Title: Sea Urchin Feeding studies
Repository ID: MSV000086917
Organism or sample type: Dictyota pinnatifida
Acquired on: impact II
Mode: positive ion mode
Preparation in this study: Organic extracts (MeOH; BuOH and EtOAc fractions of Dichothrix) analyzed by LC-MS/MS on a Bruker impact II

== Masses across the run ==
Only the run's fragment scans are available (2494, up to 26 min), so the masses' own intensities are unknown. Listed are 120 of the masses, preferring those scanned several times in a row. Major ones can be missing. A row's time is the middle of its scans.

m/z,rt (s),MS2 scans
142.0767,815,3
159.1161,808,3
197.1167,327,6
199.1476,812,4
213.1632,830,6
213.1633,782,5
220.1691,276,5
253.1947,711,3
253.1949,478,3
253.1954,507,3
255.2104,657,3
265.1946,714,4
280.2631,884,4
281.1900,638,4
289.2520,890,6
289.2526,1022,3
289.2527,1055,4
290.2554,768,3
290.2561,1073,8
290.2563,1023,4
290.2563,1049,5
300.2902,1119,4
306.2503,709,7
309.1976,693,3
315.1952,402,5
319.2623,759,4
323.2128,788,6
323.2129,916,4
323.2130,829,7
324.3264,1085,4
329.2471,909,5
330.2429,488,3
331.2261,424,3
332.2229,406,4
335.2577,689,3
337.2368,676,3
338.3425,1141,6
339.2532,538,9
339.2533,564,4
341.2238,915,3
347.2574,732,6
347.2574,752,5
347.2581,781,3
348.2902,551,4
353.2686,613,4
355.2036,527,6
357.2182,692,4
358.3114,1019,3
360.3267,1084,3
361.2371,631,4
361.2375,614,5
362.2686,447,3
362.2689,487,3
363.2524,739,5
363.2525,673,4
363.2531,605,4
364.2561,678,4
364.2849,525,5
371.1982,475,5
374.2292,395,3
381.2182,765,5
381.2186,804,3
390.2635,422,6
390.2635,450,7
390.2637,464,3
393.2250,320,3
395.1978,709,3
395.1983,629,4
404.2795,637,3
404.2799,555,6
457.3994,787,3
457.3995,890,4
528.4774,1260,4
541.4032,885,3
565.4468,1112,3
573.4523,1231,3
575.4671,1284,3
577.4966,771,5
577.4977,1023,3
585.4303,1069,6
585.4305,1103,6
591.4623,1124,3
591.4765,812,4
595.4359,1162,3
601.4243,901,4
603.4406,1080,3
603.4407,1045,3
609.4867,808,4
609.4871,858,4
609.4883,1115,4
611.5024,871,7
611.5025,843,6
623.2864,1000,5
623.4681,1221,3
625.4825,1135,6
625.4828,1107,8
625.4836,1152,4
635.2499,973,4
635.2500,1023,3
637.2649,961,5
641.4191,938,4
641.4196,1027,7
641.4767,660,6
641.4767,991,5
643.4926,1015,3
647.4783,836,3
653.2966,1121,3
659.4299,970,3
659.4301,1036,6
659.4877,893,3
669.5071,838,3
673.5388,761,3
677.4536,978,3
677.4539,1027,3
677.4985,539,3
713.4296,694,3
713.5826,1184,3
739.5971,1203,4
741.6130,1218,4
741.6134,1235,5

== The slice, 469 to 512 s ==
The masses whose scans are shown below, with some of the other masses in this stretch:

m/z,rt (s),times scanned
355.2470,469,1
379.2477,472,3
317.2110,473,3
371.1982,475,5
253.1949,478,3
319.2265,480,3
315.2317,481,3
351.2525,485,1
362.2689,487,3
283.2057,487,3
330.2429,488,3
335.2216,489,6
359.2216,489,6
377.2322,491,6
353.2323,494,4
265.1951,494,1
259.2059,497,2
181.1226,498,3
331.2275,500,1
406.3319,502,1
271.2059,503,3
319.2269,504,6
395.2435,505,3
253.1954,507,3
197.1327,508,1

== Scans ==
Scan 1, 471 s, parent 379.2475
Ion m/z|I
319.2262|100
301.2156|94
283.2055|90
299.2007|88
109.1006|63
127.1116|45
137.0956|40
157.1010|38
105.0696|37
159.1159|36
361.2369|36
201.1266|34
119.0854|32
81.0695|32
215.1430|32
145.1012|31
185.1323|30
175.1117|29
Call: The ion is C22H35O5+. (p = 1.00).
Peak assignments:
  361.2369 C22H33O4+ (loss of H2O)
  319.2262 C20H31O3+ (loss of C2H4O2)
  301.2156 C20H29O2+ (loss of C2H6O3)
  299.2007 C20H27O2+
  283.2055 C20H27O+
  215.1430 C15H19O+
  201.1266 C14H17O+
  175.1117 C12H15O+
  137.0956 C9H13O+
  119.0854 C9H11+
  109.1006 C8H13+
  105.0696 C8H9+
  81.0695 C6H9+

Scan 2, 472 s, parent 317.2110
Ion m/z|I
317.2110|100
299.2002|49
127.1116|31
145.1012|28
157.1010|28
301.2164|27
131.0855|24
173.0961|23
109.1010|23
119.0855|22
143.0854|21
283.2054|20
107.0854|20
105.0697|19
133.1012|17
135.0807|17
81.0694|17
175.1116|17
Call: The ion is C20H29O3+. (p = 0.99).
Peak assignments:
  317.2110 C20H29O3+ (precursor)
  299.2002 C20H27O2+ (loss of H2O)
  175.1116 C12H15O+
  173.0961 C12H13O+
  135.0807 C9H11O+
  119.0855 C9H11+
  109.1010 C8H13+
  107.0854 C8H11+
  105.0697 C8H9+
  81.0694 C6H9+

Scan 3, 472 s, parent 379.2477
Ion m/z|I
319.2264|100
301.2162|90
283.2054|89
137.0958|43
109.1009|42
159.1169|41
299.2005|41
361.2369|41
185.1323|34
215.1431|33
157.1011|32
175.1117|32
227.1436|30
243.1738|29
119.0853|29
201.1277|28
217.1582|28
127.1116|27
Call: Likely formula C22H34O5 ([M+H]+, ion C22H35O5+). (p = 0.83).
Peak assignments:
  361.2369 C22H33O4+ (loss of H2O)
  319.2264 C20H31O3+ (loss of C2H4O2)
  301.2162 C20H29O2+ (loss of C2H6O3)
  299.2005 C20H27O2+
  283.2054 C20H27O+
  243.1738 C17H23O+
  217.1582 C15H21O+
  215.1431 C15H19O+
  201.1277 C14H17O+
  175.1117 C12H15O+
  137.0958 C9H13O+
  119.0853 C9H11+
  109.1009 C8H13+

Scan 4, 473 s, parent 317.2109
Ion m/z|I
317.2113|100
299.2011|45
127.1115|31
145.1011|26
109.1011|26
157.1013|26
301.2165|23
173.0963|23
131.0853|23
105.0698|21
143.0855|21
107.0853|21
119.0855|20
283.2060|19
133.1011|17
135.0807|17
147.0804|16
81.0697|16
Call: The ion is C20H29O3+. (p = 1.00).
Peak assignments:
  317.2113 C20H29O3+ (precursor)
  299.2011 C20H27O2+ (loss of H2O)
  173.0963 C12H13O+
  147.0804 C10H11O+
  135.0807 C9H11O+
  119.0855 C9H11+
  109.1011 C8H13+
  107.0853 C8H11+
  105.0698 C8H9+
  81.0697 C6H9+

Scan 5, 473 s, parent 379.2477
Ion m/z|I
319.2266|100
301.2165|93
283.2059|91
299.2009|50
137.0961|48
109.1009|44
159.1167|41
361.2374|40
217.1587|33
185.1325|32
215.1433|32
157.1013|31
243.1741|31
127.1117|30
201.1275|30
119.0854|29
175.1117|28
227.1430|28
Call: Likely formula C22H34O5 ([M+H]+, ion C22H35O5+). (p = 0.83).
Peak assignments:
  361.2374 C22H33O4+ (loss of H2O)
  319.2266 C20H31O3+ (loss of C2H4O2)
  301.2165 C20H29O2+ (loss of C2H6O3)
  299.2009 C20H27O2+
  283.2059 C20H27O+
  243.1741 C17H23O+
  217.1587 C15H21O+
  215.1433 C15H19O+
  201.1275 C14H17O+
  175.1117 C12H15O+
  137.0961 C9H13O+
  119.0854 C9H11+
  109.1009 C8H13+

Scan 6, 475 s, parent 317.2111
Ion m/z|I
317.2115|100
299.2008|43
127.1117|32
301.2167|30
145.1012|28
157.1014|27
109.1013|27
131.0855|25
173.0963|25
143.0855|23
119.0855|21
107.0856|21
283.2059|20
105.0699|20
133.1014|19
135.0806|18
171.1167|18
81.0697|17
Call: The ion is C20H29O3+. (p = 1.00).
Peak assignments:
  317.2115 C20H29O3+ (precursor)
  299.2008 C20H27O2+ (loss of H2O)
  173.0963 C12H13O+
  135.0806 C9H11O+
  119.0855 C9H11+
  109.1013 C8H13+
  107.0856 C8H11+
  105.0699 C8H9+
  81.0697 C6H9+

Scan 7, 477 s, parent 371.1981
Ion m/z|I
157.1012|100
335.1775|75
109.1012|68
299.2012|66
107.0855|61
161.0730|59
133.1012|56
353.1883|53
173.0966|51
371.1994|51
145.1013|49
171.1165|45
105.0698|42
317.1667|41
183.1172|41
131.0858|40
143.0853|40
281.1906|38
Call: Tentative formulas, best first: C20H32ClO4+, score 0.12. Neutral losses: H2O to 353.1883, 2 H2O to 335.1775, 3 H2O to 317.1667. Small ions: 109.1012 C8H13+, 107.0855 C8H11+, 105.0698 C8H9+.

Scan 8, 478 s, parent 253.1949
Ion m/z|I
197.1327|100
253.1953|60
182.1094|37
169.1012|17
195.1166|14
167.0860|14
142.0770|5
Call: The ion is C19H25+. (p = 0.99).
Peak assignments:
  253.1953 C19H25+ (precursor)
  195.1166 C15H15+ (loss of C4H10)
  182.1094 C14H14+•
  167.0860 C13H11+ (loss of C6H14)

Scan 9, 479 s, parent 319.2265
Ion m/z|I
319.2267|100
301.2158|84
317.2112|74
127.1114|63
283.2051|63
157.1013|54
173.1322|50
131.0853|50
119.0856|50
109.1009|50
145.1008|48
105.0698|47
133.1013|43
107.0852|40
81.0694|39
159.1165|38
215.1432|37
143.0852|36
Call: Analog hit: pregnenolone | CC(=O)C1CCC2C3CC=C4CC(O)CCC4(C)C3CCC12C | [M+H]+ | delta +1.9793 | +O -CH2. That gives C20H30O3 ([M+H]+). The formula is firmer than the structure.
Peak assignments:
  319.2267 C20H31O3+ (precursor)
  301.2158 C20H29O2+ (loss of H2O)
  283.2051 C20H27O+ (loss of 2 H2O)
  215.1432 C15H19O+
  119.0856 C9H11+
  109.1009 C8H13+
  107.0852 C8H11+
  105.0698 C8H9+
  81.0694 C6H9+

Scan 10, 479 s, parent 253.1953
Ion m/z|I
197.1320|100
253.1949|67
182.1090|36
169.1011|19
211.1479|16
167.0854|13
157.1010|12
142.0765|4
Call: The ion is C19H25+. (p = 0.99).
Peak assignments:
  253.1949 C19H25+ (precursor)
  182.1090 C14H14+•
  167.0854 C13H11+ (loss of C6H14)

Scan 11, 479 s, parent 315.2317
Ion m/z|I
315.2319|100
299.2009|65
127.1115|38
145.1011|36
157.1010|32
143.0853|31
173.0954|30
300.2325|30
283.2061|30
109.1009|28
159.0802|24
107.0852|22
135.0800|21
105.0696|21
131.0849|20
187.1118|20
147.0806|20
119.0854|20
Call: The ion is C21H31O2+. (p = 0.99).
Peak assignments:
  315.2319 C21H31O2+ (precursor)
  299.2009 C20H27O2+ (loss of CH4)
  283.2061 C20H27O+ (loss of CH4O)
  187.1118 C13H15O+
  173.0954 C12H13O+
  159.0802 C11H11O+
  147.0806 C10H11O+
  135.0800 C9H11O+
  119.0854 C9H11+
  109.1009 C8H13+
  107.0852 C8H11+
  105.0696 C8H9+

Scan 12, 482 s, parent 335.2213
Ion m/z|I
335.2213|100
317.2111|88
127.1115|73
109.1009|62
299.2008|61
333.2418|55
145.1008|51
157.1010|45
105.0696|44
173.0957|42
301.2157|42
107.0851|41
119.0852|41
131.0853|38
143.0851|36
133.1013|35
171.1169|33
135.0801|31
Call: The ion is C20H31O4+. (p = 1.00).
Peak assignments:
  335.2213 C20H31O4+ (precursor)
  317.2111 C20H29O3+ (loss of H2O)
  299.2008 C20H27O2+ (loss of 2 H2O)
  173.0957 C12H13O+
  135.0801 C9H11O+
  119.0852 C9H11+
  109.1009 C8H13+
  107.0851 C8H11+
  105.0696 C8H9+

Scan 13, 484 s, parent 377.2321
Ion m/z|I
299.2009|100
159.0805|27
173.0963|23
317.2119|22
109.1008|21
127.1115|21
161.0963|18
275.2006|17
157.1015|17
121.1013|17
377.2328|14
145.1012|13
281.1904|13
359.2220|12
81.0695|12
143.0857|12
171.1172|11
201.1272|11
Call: The ion is C22H33O5+. (p = 1.00).
Peak assignments:
  377.2328 C22H33O5+ (precursor)
  359.2220 C22H31O4+ (loss of H2O)
  299.2009 C20H27O2+ (loss of C2H6O3)
  281.1904 C20H25O+
  275.2006 C18H27O2+
  201.1272 C14H17O+
  173.0963 C12H13O+
  161.0963 C11H13O+
  159.0805 C11H11O+
  109.1008 C8H13+
  81.0695 C6H9+

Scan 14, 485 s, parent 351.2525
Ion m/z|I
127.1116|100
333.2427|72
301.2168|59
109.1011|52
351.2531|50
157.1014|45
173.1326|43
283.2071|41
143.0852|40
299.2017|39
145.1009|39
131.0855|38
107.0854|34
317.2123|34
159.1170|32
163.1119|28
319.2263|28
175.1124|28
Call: The ion is C21H35O4+. (p = 1.00).
Peak assignments:
  351.2531 C21H35O4+ (precursor)
  333.2427 C21H33O3+ (loss of H2O)
  319.2263 C20H31O3+ (loss of CH4O)
  301.2168 C20H29O2+
  163.1119 C11H15O+
  109.1011 C8H13+
  107.0854 C8H11+

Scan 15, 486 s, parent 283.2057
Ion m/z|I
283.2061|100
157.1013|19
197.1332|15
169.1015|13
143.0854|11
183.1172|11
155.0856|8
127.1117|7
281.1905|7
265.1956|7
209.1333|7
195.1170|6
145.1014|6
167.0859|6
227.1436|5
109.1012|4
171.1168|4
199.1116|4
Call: The ion is C20H27O+. (p = 0.99).
Peak assignments:
  283.2061 C20H27O+ (precursor)
  265.1956 C20H25+ (loss of H2O)
  227.1436 C16H19O+ (loss of C4H8)
  199.1116 C14H15O+ (loss of C6H12)
  195.1170 C15H15+ (loss of C5H12O)
  167.0859 C13H11+
  155.0856 C12H11+
  109.1012 C8H13+

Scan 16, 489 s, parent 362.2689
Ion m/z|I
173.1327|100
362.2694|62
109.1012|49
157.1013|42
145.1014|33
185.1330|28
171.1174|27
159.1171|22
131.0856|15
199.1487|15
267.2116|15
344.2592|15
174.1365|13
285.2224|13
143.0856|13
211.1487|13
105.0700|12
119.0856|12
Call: The ion is C22H36NO3+. (p = 1.00).
Peak assignments:
  362.2694 C22H36NO3+ (precursor)
  344.2592 C22H34NO2+ (loss of H2O)
  119.0856 C9H11+
  109.1012 C8H13+
  105.0700 C8H9+

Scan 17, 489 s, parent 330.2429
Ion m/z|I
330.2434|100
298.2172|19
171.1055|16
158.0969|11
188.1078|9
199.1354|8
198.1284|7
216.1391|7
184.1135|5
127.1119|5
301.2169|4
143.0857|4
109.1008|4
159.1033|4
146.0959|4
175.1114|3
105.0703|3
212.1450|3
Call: Neutral losses: CH4O to 298.2172. Small ions: 146.0959 C10H12N+, 109.1008 C8H13+, 105.0703 C8H9+.

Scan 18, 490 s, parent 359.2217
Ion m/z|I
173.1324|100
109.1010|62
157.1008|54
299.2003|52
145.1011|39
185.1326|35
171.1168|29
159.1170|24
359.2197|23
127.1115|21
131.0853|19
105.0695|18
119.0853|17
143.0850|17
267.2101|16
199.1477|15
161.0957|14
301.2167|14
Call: The ion is C22H31O4+. (p = 1.00).
Peak assignments:
  359.2197 C22H31O4+ (precursor)
  301.2167 C20H29O2+ (loss of C2H2O2)
  299.2003 C20H27O2+ (loss of C2H4O2)
  267.2101 C20H27+ (loss of C2H4O4)
  161.0957 C11H13O+
  119.0853 C9H11+
  109.1010 C8H13+
  105.0695 C8H9+

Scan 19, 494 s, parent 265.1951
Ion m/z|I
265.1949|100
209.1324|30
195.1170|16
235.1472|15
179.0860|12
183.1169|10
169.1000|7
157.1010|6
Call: The ion is C20H25+. (p = 1.00).
Peak assignments:
  265.1949 C20H25+ (precursor)
  235.1472 C18H19+ (loss of C2H6)
  209.1324 C16H17+ (loss of C4H8)
  195.1170 C15H15+ (loss of C5H10)
  179.0860 C14H11+ (loss of C6H14)

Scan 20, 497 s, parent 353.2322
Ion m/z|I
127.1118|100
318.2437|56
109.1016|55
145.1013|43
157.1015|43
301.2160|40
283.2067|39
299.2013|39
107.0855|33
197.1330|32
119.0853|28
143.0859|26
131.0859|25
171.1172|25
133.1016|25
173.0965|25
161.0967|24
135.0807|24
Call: Tentative composition C20H33O5+. (p = 0.59).
Peak assignments:
  173.0965 C12H13O+
  161.0967 C11H13O+
  135.0807 C9H11O+
  119.0853 C9H11+
  109.1016 C8H13+
  107.0855 C8H11+

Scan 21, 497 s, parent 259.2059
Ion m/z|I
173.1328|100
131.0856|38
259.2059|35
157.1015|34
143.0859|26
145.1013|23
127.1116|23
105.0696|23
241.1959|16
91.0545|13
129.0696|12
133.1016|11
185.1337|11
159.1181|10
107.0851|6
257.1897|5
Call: The ion is C18H27O+. (p = 1.00).
Peak assignments:
  259.2059 C18H27O+ (precursor)
  129.0696 C10H9+
  107.0851 C8H11+
  105.0696 C8H9+
  91.0545 C7H7+

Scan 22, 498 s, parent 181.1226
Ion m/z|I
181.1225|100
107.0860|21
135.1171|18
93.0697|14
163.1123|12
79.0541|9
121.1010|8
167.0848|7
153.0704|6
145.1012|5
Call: [M+H]+ of C11H16O2, probably Dihydroactinidiolide, CC1(C)CCCC2(C)OC(=O)C=C12. (p = 0.79). Likely class: Benzofurans.
Peak assignments:
  181.1225 C11H17O2+ (precursor)
  163.1123 C11H15O+ (loss of H2O)
  135.1171 C10H15+ (loss of CH2O2)
  107.0860 C8H11+ (loss of C3H6O2)
  93.0697 C7H9+ (loss of C4H8O2)
  79.0541 C6H7+
Ranked candidates for C11H16O2 [M+H]+:
  Dihydroactinidiolide, CC1(C)CCCC2(C)OC(=O)C=C12 (0.79)
  other (0.21)

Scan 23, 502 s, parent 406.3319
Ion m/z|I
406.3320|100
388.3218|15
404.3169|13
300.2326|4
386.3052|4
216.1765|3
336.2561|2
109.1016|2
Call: Tentative composition C25H44NO3+.

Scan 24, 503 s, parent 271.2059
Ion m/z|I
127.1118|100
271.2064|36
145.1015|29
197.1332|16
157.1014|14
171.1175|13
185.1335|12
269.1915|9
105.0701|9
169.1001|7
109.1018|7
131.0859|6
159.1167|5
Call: The ion is C19H27O+. (p = 0.98).
Peak assignments:
  271.2064 C19H27O+ (precursor)
  109.1018 C8H13+
  105.0701 C8H9+

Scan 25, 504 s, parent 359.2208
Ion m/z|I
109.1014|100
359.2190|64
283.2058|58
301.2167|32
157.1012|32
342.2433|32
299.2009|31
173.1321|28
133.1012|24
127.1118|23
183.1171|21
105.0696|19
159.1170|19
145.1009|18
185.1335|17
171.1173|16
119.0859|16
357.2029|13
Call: The ion is C22H31O4+. (p = 0.96).
Peak assignments:
  359.2190 C22H31O4+ (precursor)
  301.2167 C20H29O2+ (loss of C2H2O2)
  299.2009 C20H27O2+ (loss of C2H4O2)
  283.2058 C20H27O+ (loss of C2H4O3)
  119.0859 C9H11+
  109.1014 C8H13+
  105.0696 C8H9+

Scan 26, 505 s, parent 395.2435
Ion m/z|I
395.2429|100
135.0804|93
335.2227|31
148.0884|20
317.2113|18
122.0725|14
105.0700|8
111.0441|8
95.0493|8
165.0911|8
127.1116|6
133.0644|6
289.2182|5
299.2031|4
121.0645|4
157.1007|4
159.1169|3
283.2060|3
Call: Neutral losses: C2H4O2 to 335.2227. Small ions: 165.0911 C10H13O2+, 135.0804 C9H11O+, 111.0441 C6H7O2+, 105.0700 C8H9+, 95.0493 C6H7O+.

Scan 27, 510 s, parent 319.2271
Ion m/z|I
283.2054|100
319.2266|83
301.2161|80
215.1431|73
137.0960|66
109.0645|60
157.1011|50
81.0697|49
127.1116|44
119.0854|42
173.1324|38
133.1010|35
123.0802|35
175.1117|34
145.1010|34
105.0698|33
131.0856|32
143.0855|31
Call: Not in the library, but it fragments like pregnenolone (CC(=O)C1CCC2C3CC=C4CC(O)CCC4(C)C3CCC12C) offset by +1.9793 = +O -CH2. Ion C20H31O3+, neutral C20H30O3. The scaffold is a hypothesis.
Peak assignments:
  319.2266 C20H31O3+ (precursor)
  301.2161 C20H29O2+ (loss of H2O)
  283.2054 C20H27O+ (loss of 2 H2O)
  215.1431 C15H19O+
  175.1117 C12H15O+
  137.0960 C9H13O+
  123.0802 C8H11O+
  119.0854 C9H11+
  109.0645 C7H9O+
  105.0698 C8H9+
  81.0697 C6H9+

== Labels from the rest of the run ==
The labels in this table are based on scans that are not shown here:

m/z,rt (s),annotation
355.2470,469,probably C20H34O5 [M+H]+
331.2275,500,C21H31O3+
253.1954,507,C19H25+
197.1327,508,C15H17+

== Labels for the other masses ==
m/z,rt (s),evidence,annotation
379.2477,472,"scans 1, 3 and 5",probably C22H34O5 [M+H]+
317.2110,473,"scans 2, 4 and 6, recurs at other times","C20H29O3+ (perhaps background, or a peak's tail)"
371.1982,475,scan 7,unknown
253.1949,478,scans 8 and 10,C19H25+
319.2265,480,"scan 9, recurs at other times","probably C20H30O3 [M+H]+ (perhaps background, or a peak's tail)"
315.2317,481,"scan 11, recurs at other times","C21H31O2+ (perhaps background, or a peak's tail)"
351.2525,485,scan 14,C21H35O4+
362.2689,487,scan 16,C22H36NO3+
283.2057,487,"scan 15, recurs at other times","C20H27O+ (perhaps background, or a peak's tail)"
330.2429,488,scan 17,unknown
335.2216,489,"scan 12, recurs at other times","C20H31O4+ (perhaps background, or a peak's tail)"
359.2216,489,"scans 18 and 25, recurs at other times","C22H31O4+ (perhaps background, or a peak's tail)"
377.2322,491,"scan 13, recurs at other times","C22H33O5+ (perhaps background, or a peak's tail)"
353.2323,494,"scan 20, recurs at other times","tentatively C20H33O5+ (perhaps background, or a peak's tail)"
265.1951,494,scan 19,C20H25+
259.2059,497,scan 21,C18H27O+
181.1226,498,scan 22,"likely Dihydroactinidiolide, C11H16O2 [M+H]+"
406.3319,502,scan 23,tentatively C25H44NO3+
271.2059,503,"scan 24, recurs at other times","C19H27O+ (perhaps background, or a peak's tail)"
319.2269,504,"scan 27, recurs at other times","C20H31O3+ (perhaps background, or a peak's tail)"
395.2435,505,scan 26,unknown